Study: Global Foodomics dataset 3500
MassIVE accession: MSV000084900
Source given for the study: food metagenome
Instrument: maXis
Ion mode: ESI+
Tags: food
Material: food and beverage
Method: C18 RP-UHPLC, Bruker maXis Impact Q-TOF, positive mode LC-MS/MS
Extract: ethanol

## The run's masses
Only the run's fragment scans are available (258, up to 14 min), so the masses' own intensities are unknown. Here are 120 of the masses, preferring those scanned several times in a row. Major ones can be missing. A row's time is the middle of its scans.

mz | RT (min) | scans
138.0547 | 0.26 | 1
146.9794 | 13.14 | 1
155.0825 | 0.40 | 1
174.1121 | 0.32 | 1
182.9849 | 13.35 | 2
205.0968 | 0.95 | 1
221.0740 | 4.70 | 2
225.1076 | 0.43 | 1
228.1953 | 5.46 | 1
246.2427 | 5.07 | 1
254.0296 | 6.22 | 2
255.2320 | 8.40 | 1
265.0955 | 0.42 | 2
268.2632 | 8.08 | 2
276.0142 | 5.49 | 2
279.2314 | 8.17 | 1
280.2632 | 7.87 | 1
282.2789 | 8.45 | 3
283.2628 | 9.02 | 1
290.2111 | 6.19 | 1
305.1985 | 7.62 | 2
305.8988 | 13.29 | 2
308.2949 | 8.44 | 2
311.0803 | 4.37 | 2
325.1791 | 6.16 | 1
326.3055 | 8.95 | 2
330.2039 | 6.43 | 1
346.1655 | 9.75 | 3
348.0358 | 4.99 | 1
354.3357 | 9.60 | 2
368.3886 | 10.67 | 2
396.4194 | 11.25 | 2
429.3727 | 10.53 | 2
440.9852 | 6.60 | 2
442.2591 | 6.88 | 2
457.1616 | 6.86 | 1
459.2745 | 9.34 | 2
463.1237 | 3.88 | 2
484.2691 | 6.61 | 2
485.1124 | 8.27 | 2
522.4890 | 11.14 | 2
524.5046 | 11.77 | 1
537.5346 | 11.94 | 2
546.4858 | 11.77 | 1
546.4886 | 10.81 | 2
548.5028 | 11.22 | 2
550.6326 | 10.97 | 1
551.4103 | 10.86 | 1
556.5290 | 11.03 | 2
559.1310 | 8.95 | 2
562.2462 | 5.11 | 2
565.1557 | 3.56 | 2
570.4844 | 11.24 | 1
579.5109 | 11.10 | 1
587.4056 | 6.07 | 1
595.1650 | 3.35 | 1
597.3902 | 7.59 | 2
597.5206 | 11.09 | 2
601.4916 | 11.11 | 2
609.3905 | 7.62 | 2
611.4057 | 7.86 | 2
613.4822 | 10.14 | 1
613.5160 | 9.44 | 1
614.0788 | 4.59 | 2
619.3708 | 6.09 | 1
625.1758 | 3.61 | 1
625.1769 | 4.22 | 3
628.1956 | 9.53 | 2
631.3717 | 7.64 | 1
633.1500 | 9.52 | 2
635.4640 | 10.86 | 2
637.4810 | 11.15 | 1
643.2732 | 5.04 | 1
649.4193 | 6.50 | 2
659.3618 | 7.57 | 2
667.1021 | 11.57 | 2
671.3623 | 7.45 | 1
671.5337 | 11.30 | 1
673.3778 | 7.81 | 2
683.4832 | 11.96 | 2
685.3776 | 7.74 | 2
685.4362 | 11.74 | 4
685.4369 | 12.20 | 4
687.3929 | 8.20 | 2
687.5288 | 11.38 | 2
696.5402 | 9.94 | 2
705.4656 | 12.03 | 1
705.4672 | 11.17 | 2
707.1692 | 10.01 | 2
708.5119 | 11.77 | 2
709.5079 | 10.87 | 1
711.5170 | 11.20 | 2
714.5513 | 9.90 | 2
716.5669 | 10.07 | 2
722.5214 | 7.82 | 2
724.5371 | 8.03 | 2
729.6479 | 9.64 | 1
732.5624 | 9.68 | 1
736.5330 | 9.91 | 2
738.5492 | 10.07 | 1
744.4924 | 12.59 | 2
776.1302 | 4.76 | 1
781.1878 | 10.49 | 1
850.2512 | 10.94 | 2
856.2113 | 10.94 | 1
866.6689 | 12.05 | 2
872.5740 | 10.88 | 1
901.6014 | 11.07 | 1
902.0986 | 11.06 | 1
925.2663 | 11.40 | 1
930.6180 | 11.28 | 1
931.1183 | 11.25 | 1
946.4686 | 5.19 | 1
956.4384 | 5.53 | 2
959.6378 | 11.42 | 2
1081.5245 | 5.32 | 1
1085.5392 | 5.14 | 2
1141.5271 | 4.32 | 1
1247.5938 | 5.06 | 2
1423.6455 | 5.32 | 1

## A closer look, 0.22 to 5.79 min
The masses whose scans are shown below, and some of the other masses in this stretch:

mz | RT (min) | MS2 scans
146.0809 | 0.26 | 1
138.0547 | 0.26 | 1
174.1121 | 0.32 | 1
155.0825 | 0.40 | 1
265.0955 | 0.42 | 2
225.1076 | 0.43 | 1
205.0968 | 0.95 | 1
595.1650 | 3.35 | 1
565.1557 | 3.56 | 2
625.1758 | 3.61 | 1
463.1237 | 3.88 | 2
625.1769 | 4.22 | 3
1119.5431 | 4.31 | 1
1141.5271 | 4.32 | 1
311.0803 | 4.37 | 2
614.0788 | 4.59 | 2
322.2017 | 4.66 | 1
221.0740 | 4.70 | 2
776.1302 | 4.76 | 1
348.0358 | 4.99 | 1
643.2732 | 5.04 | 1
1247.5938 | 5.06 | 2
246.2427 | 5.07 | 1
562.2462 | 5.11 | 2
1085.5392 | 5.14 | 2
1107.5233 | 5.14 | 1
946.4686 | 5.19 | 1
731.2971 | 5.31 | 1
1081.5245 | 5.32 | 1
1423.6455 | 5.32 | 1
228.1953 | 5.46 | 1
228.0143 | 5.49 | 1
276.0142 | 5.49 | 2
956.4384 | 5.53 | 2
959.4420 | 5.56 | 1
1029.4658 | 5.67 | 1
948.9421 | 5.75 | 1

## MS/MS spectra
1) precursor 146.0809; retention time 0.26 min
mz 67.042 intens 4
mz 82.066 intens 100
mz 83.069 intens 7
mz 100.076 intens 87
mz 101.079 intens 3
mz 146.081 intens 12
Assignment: [M+H]+ of C6H11NO3; best candidate, uncertain: CN1CC(O)CC1C(=O)O. Class: Carboxylic acids and derivatives.
Fragment ions:
- m/z 82.066 C5H8N+ loss of CH2O2 + H2O
- m/z 100.076 C5H10NO+ loss of CH2O2
- m/z 146.081 C6H12NO3+ precursor
Ranked candidates for C6H11NO3 [M+H]+:
- CN1CC(O)CC1C(=O)O (0.62)
- O=C(O)C1CCC(O)CN1 (0.07)
- (4-hydroxy-1-methylpyrrolidin-2-yl) formate, CN1CC(O)CC1OC=O (0.04)
- something else (0.27)

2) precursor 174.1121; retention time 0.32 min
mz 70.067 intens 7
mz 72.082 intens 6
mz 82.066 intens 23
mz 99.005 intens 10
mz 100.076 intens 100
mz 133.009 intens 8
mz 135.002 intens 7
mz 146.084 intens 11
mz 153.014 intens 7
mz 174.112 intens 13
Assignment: Likely formula C8H15NO3 ([M+H]+, ion C8H16NO3+). This scan alone may not settle the call.
Fragment ions:
- m/z 82.066 C5H8N+ loss of C3H8O3
- m/z 100.076 C5H10NO+ loss of C3H6O2
- m/z 174.112 C8H16NO3+ precursor

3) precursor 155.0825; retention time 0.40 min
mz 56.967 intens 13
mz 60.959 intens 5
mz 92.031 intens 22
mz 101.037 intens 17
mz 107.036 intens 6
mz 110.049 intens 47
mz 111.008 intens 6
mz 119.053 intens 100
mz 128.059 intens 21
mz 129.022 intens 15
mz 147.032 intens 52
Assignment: Best ion formula, uncertain: C7H11N2O2+. May be an in-source fragment. Much of the strong signal is not assigned to this ion.

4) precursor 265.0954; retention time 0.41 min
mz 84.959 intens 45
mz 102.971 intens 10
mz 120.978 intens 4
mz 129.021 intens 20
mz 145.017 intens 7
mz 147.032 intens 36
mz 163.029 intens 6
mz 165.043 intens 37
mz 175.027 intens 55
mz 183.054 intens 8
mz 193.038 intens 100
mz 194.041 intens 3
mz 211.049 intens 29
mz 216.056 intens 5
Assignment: Likely calcium adduct ion: CaC9H21O6+.

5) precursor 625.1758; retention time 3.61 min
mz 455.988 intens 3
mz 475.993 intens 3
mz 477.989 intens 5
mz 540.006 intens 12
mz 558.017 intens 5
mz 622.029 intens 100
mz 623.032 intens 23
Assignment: Composition C28H33O16+; not identified further. Much of the strong signal is not assigned to this ion.

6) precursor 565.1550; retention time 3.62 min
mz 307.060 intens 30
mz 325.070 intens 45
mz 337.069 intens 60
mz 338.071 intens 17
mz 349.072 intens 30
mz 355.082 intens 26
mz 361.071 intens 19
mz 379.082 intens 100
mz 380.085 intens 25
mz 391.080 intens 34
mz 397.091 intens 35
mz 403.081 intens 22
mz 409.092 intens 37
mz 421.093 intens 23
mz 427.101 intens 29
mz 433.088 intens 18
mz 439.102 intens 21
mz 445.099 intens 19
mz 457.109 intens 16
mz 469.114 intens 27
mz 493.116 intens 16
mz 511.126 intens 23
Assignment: Composition C26H29O14+; not identified further. Class: Flavonoids.
Fragment ions:
- m/z 307.060 C18H11O5+
- m/z 325.070 C18H13O6+
- m/z 337.069 C19H13O6+
- m/z 355.082 C19H15O7+
- m/z 397.091 C21H17O8+ loss of C5H12O6
- m/z 403.081 C23H15O7+
- m/z 421.093 C23H17O8+
- m/z 427.101 C22H19O9+ loss of C4H10O5
- m/z 439.102 C23H19O9+
- m/z 445.099 C18H21O13+ loss of C8H8O
- m/z 469.114 C24H21O10+
- m/z 511.126 C26H23O11+ loss of 3 H2O

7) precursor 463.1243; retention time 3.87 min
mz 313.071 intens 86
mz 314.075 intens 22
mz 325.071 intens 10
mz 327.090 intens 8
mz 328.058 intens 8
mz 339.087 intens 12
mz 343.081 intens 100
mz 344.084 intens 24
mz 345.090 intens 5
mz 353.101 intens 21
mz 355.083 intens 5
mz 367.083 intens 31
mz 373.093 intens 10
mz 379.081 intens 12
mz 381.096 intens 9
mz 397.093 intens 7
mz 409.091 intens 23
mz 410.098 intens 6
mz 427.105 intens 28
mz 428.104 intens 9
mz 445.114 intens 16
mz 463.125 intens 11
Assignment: Composition C22H23O11+; not identified further.
Fragment ions:
- m/z 313.071 C17H13O6+ loss of C5H10O5
- m/z 325.071 C18H13O6+ loss of C4H10O5
- m/z 339.087 C19H15O6+ loss of C3H8O5
- m/z 343.081 C18H15O7+ loss of C4H8O4
- m/z 353.101 C20H17O6+ loss of C2H6O5
- m/z 355.083 C19H15O7+ loss of C3H8O4
- m/z 373.093 C19H17O8+ loss of C3H6O3
- m/z 379.081 C21H15O7+
- m/z 381.096 C21H17O7+
- m/z 397.093 C21H17O8+
- m/z 409.091 C22H17O8+ loss of 3 H2O
- m/z 445.114 C22H21O10+ loss of H2O
- m/z 463.125 C22H23O11+ precursor

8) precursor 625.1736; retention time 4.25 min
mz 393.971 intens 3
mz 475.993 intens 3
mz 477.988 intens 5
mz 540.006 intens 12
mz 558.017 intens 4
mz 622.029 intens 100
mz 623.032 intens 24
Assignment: Composition C28H33O16+; not identified further. Much of the strong signal is not assigned to this ion.

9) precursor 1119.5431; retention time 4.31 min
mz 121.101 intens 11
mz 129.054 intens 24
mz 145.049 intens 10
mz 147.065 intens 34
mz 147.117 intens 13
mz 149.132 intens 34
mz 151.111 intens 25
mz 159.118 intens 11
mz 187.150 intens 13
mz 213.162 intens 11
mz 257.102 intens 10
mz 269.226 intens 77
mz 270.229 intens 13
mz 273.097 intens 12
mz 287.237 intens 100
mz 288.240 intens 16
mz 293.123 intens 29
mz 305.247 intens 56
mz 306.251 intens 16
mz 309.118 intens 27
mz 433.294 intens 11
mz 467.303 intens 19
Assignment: Low-mass fragments fit 149.132 C11H17+, 147.117 C11H15+, 121.101 C9H13+.

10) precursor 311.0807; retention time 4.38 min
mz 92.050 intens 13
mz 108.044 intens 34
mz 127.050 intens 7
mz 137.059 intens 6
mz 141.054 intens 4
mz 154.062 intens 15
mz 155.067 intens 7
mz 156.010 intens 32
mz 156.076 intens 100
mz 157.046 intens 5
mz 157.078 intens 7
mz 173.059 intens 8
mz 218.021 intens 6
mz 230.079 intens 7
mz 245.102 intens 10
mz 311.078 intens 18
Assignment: [M+H]+ of C12H14N4O4S, probably Sulfadimethoxine, COc1cc(NS(=O)(=O)c2ccc(N)cc2)nc(OC)n1. Class: Benzene and substituted derivatives.
Fragment ions:
- m/z 92.050 C6H6N+ from *c1ccc(N)cc1
- m/z 108.044 C6H6NO+
- m/z 127.050 C5H7N2O2+ loss of C7H8N2O2S
- m/z 137.059 C8H9O2+ loss of C4H6N4O2S
- m/z 141.054 C7H9O3+ loss of C5H6N4OS
- m/z 154.062 C6H8N3O2+ from *Nc1cc(OC)nc(OC)n1
- m/z 156.010 C4H4N4OS+•
- m/z 156.076 C6H10N3O2+ from *Nc1cc(OC)nc(OC)n1
- m/z 245.102 C12H13N4O2+ loss of H2O2S
- m/z 311.078 C12H15N4O4S+ precursor
Ranked candidates for C12H14N4O4S [M+H]+:
- Sulfadimethoxine, COc1cc(NS(=O)(=O)c2ccc(N)cc2)nc(OC)n1 (0.78)
- sulphamoprine, COc1cc(OC)nc(NS(=O)(=O)c2ccc(N)cc2)n1 (0.09)
- Sulfadoxine, COc1ncnc(NS(=O)(=O)c2ccc(N)cc2)c1OC (0.05)
- something else (0.08)

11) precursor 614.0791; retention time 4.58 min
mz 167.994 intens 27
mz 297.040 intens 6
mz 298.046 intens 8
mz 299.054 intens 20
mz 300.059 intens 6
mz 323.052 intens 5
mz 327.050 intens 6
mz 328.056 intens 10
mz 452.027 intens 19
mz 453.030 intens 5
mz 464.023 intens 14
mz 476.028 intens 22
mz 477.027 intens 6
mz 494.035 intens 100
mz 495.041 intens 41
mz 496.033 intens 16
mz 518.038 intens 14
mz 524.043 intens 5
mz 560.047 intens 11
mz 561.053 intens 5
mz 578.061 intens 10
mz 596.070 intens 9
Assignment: Mass differences fit 3 H2O to 560.047, C6H10O5 to 452.027.

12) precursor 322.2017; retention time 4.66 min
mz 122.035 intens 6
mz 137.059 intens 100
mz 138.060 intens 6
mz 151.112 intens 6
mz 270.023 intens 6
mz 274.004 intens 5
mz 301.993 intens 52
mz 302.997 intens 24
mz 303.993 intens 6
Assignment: Composition C18H28NO4+; not identified further.
Fragment ions:
- m/z 137.059 C8H9O2+ loss of C10H19NO2
- m/z 151.112 C10H15O+ loss of C8H13NO3

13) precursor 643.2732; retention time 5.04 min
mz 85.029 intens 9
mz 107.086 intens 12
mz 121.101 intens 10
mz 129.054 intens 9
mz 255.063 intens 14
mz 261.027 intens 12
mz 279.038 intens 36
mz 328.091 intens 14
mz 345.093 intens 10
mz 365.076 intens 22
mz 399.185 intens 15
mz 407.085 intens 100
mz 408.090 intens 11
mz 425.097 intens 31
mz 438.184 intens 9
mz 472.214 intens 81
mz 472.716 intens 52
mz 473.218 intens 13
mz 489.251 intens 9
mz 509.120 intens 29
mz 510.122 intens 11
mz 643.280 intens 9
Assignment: Low-mass fragments fit 121.101 C9H13+, 107.086 C8H11+, 85.029 C4H5O2+.

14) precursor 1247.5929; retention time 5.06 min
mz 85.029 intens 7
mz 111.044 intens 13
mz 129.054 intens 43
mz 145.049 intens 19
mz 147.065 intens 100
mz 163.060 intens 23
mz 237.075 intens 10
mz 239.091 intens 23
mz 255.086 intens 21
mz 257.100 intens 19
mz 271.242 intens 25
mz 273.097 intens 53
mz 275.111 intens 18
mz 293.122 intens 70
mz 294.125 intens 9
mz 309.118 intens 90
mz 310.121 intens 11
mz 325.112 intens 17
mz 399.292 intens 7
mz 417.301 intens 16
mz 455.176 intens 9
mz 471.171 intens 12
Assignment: Tentatively C=CC(C)(CCC=C(C)CCC=C(C)CCC=C(C)COC1OC(COC2OC(C)C(O)C(O)C2O)C(OC2OC(C)C(OC3OC(CO)C(O)C(O)C3O)C(O)C2O)C(O)C1O)OC1OC(CO)C(O)C(O)C1OC1OC(CO)C(O)C(O)C1O or a related isomer (C56H94O30, [M+H]+). Class: Prenol lipids.
Fragment ions:
- m/z 85.029 C4H5O2+
- m/z 111.044 C6H7O2+
- m/z 129.054 C6H9O3+
- m/z 145.049 C6H9O4+
- m/z 147.065 C6H11O4+
- m/z 163.060 C6H11O5+
- m/z 237.075 C12H13O5+
- m/z 239.091 C12H15O5+
- m/z 255.086 C12H15O6+
- m/z 257.100 C12H17O6+
- m/z 271.242 C20H31+
- m/z 273.097 C12H17O7+
- m/z 275.111 C12H19O7+
- m/z 293.122 C12H21O8+
- m/z 309.118 C12H21O9+
- m/z 325.112 C12H21O10+
- m/z 417.301 C26H41O4+
- m/z 455.176 C18H31O13+
- m/z 471.171 C18H31O14+

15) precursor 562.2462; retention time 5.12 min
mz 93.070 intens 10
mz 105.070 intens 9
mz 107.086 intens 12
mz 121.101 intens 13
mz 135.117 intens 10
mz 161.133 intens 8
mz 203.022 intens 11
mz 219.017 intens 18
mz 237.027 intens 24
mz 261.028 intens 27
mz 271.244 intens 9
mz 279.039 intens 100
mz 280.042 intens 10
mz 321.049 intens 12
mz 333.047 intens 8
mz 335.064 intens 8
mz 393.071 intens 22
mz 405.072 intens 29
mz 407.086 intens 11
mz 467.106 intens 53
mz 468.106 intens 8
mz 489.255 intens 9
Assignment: Low-mass fragments fit 161.133 C12H17+, 135.117 C10H15+, 121.101 C9H13+, 107.086 C8H11+, 105.070 C8H9+, 93.070 C7H9+.

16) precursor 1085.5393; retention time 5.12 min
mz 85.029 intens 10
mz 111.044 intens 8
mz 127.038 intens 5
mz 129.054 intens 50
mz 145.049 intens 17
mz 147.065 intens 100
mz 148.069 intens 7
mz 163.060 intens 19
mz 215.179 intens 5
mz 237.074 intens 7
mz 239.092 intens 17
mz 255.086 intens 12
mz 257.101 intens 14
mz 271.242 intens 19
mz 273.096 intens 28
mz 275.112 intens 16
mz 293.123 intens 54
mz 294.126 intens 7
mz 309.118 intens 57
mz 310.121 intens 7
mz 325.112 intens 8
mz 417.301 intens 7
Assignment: C50H84O25, seen as [M+H]+. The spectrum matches Capsianoside ii, C1(O)C(O)C(COC2OC(C)C(O)C(O)C2O)OC(OC2C(O)C(C)OC(OCC(C)=CCCC(C)=CCCC(C)=CCCC(C)(C=C)OC3OC(CO)C(O)C(O)C3OC3OC(CO)C(O)C(O)C3O)C2O)C1O (MSI level 2). A positional isomer or stereoisomer could give the same spectrum.
Fragment ions:
- m/z 85.029 C4H5O2+
- m/z 111.044 C6H7O2+
- m/z 127.038 C6H7O3+
- m/z 129.054 C6H9O3+
- m/z 145.049 C6H9O4+
- m/z 147.065 C6H11O4+
- m/z 163.060 C6H11O5+
- m/z 215.179 C16H23+
- m/z 237.074 C12H13O5+
- m/z 239.092 C12H15O5+
- m/z 255.086 C12H15O6+
- m/z 257.101 C12H17O6+
- m/z 271.242 C20H31+
- m/z 273.096 C12H17O7+
- m/z 275.112 C12H19O7+
- m/z 293.123 C12H21O8+
- m/z 309.118 C12H21O9+
- m/z 325.112 C12H21O10+
- m/z 417.301 C26H41O4+

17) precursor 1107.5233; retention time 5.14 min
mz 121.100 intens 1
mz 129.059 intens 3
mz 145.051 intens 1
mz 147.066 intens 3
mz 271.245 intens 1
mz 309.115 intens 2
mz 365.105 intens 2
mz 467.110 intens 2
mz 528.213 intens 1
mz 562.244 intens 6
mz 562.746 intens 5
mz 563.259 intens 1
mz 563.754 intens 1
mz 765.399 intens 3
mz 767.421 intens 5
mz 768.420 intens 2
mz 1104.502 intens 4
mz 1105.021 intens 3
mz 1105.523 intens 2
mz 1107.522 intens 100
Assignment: Comes out with scan 16, and together they fit one molecule, C50H84O25, as [M+H]+ there and [M+Na]+ here. So this ion is probably C50H84NaO25+.

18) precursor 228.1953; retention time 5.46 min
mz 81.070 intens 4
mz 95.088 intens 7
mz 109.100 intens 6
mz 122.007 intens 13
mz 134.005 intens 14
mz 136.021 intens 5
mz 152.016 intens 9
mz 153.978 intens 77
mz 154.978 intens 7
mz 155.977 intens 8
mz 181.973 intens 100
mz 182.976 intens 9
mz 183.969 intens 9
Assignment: Best ion formula, uncertain: C13H26NO2+. Much of the strong signal is not assigned to this ion.

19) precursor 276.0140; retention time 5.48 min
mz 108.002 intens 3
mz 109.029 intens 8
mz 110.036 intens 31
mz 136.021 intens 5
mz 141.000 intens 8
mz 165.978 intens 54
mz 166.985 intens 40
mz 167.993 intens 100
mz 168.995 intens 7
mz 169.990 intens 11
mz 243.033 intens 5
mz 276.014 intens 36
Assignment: Likely formula C13H9NO2S2 ([M+H]+, ion C13H10NO2S2+). Class: Benzothiazoles.
Fragment ions:
- m/z 109.029 C6H5O2+ loss of C7H5NS2
- m/z 110.036 C6H6O2+•
- m/z 136.021 C7H6NS+ loss of C6H4O2S
- m/z 141.000 C6H5O2S+ loss of C7H5NS
- m/z 165.978 C7H4NS2+ loss of C6H6O2
- m/z 166.985 C7H5NS2+•
- m/z 167.993 C7H6NS2+ loss of C6H4O2
- m/z 276.014 C13H10NO2S2+ precursor
Ranked candidates for C13H9NO2S2 [M+H]+:
- 2-(1,3-benzothiazol-2-ylsulfanyl)benzene-1,4-diol, Oc1ccc(O)c(Sc2nc3ccccc3s2)c1 (0.20)
- 4-(1,3-benzothiazol-2-ylsulfanyl)benzene-1,3-diol, Oc1ccc(Sc2nc3ccccc3s2)c(O)c1 (0.13)
- Oc1ccc(Sc2nc3ccccc3s2)cc1O (in silico) (0.04)
- something else (0.63)

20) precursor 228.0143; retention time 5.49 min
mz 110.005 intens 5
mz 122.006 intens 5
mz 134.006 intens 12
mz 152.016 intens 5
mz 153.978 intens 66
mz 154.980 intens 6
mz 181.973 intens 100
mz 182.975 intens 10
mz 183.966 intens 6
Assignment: [M+H]+ of C9H9NO2S2; best candidate, uncertain: 2-ethylsulfonyl-1,3-benzothiazole, CCS(=O)(=O)c1nc2ccccc2s1.
Fragment ions:
- m/z 110.005 C5H4NS+ loss of C4H6O2S
- m/z 122.006 C6H4NS+ loss of C3H6O2S
- m/z 134.006 C7H4NS+ loss of C2H6O2S
- m/z 152.016 C7H6NOS+ loss of C2H4OS
- m/z 153.978 C6H4NS2+ loss of C3H6O2
- m/z 181.973 C7H4NOS2+ loss of C2H6O
Ranked candidates for C9H9NO2S2 [M+H]+:
- 2-ethylsulfonyl-1,3-benzothiazole, CCS(=O)(=O)c1nc2ccccc2s1 (0.54)
- something else (0.46)

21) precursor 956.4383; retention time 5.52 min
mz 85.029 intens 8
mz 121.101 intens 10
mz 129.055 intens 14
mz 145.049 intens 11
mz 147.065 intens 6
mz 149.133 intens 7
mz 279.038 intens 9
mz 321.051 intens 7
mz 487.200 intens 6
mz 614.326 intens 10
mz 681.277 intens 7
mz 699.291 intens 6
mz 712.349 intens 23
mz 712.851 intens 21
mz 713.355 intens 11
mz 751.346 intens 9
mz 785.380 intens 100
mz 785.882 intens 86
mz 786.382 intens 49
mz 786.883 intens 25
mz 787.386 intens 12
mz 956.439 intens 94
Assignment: Low-mass fragments fit 149.133 C11H17+, 121.101 C9H13+, 85.029 C4H5O2+.

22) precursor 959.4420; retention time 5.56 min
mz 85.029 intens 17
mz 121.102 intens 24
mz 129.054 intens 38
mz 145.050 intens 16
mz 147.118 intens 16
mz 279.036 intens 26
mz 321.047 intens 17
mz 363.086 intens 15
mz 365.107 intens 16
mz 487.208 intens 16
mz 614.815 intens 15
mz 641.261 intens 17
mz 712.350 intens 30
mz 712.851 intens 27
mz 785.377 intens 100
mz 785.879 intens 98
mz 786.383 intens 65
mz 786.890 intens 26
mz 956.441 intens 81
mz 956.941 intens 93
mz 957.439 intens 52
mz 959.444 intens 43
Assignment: Low-mass fragments fit 121.102 C9H13+, 85.029 C4H5O2+.

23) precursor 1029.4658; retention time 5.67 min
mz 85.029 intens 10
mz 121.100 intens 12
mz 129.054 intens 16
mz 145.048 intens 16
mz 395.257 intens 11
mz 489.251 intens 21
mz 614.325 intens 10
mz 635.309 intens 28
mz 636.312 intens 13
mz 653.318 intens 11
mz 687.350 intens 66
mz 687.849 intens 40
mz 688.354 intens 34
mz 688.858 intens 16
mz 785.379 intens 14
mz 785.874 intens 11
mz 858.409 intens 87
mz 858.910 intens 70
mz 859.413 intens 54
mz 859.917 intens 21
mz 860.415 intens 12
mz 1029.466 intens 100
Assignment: Low-mass fragments fit 121.100 C9H13+, 85.029 C4H5O2+.

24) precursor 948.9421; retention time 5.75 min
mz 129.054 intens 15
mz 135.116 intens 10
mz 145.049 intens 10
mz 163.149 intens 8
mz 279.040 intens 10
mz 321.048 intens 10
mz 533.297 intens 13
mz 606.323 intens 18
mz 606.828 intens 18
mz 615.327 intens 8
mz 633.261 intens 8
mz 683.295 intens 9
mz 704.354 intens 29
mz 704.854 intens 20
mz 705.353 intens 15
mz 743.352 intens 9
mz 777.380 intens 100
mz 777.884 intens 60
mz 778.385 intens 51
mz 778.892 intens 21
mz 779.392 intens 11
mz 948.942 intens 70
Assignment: Low-mass fragments fit 163.149 C12H19+, 135.116 C10H15+.

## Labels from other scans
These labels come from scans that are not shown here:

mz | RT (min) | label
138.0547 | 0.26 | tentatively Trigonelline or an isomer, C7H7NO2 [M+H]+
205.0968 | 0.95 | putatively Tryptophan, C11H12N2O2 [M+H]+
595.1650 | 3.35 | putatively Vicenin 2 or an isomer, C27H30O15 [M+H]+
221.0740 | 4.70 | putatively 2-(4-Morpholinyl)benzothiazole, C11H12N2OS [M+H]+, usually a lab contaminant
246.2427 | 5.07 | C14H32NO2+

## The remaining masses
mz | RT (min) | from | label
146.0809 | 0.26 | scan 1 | tentatively CN1CC(O)CC1C(=O)O, C6H11NO3 [M+H]+
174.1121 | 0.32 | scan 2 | probably C8H15NO3 [M+H]+
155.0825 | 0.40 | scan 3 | tentatively C7H11N2O2+ (the spectrum may be mixed)
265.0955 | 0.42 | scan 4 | probably a calcium adduct ion
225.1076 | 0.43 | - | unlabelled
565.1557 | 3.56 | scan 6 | C26H29O14+
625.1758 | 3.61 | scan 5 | probably C28H33O16+ (the spectrum may be mixed)
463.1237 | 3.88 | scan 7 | C22H23O11+
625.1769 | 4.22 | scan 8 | probably C28H33O16+ (the spectrum may be mixed)
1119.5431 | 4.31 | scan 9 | unlabelled
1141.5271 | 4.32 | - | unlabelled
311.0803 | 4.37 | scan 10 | likely Sulfadimethoxine, C12H14N4O4S [M+H]+, often an added standard
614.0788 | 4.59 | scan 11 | unlabelled
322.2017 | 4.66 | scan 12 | C18H28NO4+
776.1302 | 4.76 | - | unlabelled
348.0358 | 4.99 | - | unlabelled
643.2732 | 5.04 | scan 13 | unlabelled
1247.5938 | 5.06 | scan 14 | tentatively C=CC(C)(CCC=C(C)CCC=C(C)CCC=C(C)COC1OC(COC2OC(C)C(O)C(O)C2O)C(OC2OC(C)C(OC3OC(CO)C(O)C(O)C3O)C(O)C2O)C(O)C1O)OC1OC(CO)C(O)C(O)C1OC1OC(CO)C(O)C(O)C1O or an isomer, C56H94O30 [M+H]+
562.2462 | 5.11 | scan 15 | unlabelled
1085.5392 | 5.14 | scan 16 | putatively Capsianoside ii or an isomer, C50H84O25 [M+H]+
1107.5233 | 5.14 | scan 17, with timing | probably [M+Na]+ of the molecule that gives 1085.5392 (putatively Capsianoside ii or an isomer)
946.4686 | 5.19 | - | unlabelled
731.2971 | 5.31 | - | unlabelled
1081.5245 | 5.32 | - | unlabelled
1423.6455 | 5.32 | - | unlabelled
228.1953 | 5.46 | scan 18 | tentatively C13H26NO2+ (the spectrum may be mixed)
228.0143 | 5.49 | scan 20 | tentatively 2-ethylsulfonyl-1,3-benzothiazole, C9H9NO2S2 [M+H]+
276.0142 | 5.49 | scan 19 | probably C13H9NO2S2 [M+H]+
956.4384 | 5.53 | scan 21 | unlabelled
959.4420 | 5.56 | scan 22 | unlabelled
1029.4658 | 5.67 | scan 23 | unlabelled
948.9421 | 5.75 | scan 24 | unlabelled

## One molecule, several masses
- At 5.14 min, 2 masses probably come from one molecule, putatively Capsianoside ii or an isomer (C50H84O25): 1085.5392 [M+H]+ and 1107.5233 [M+Na]+.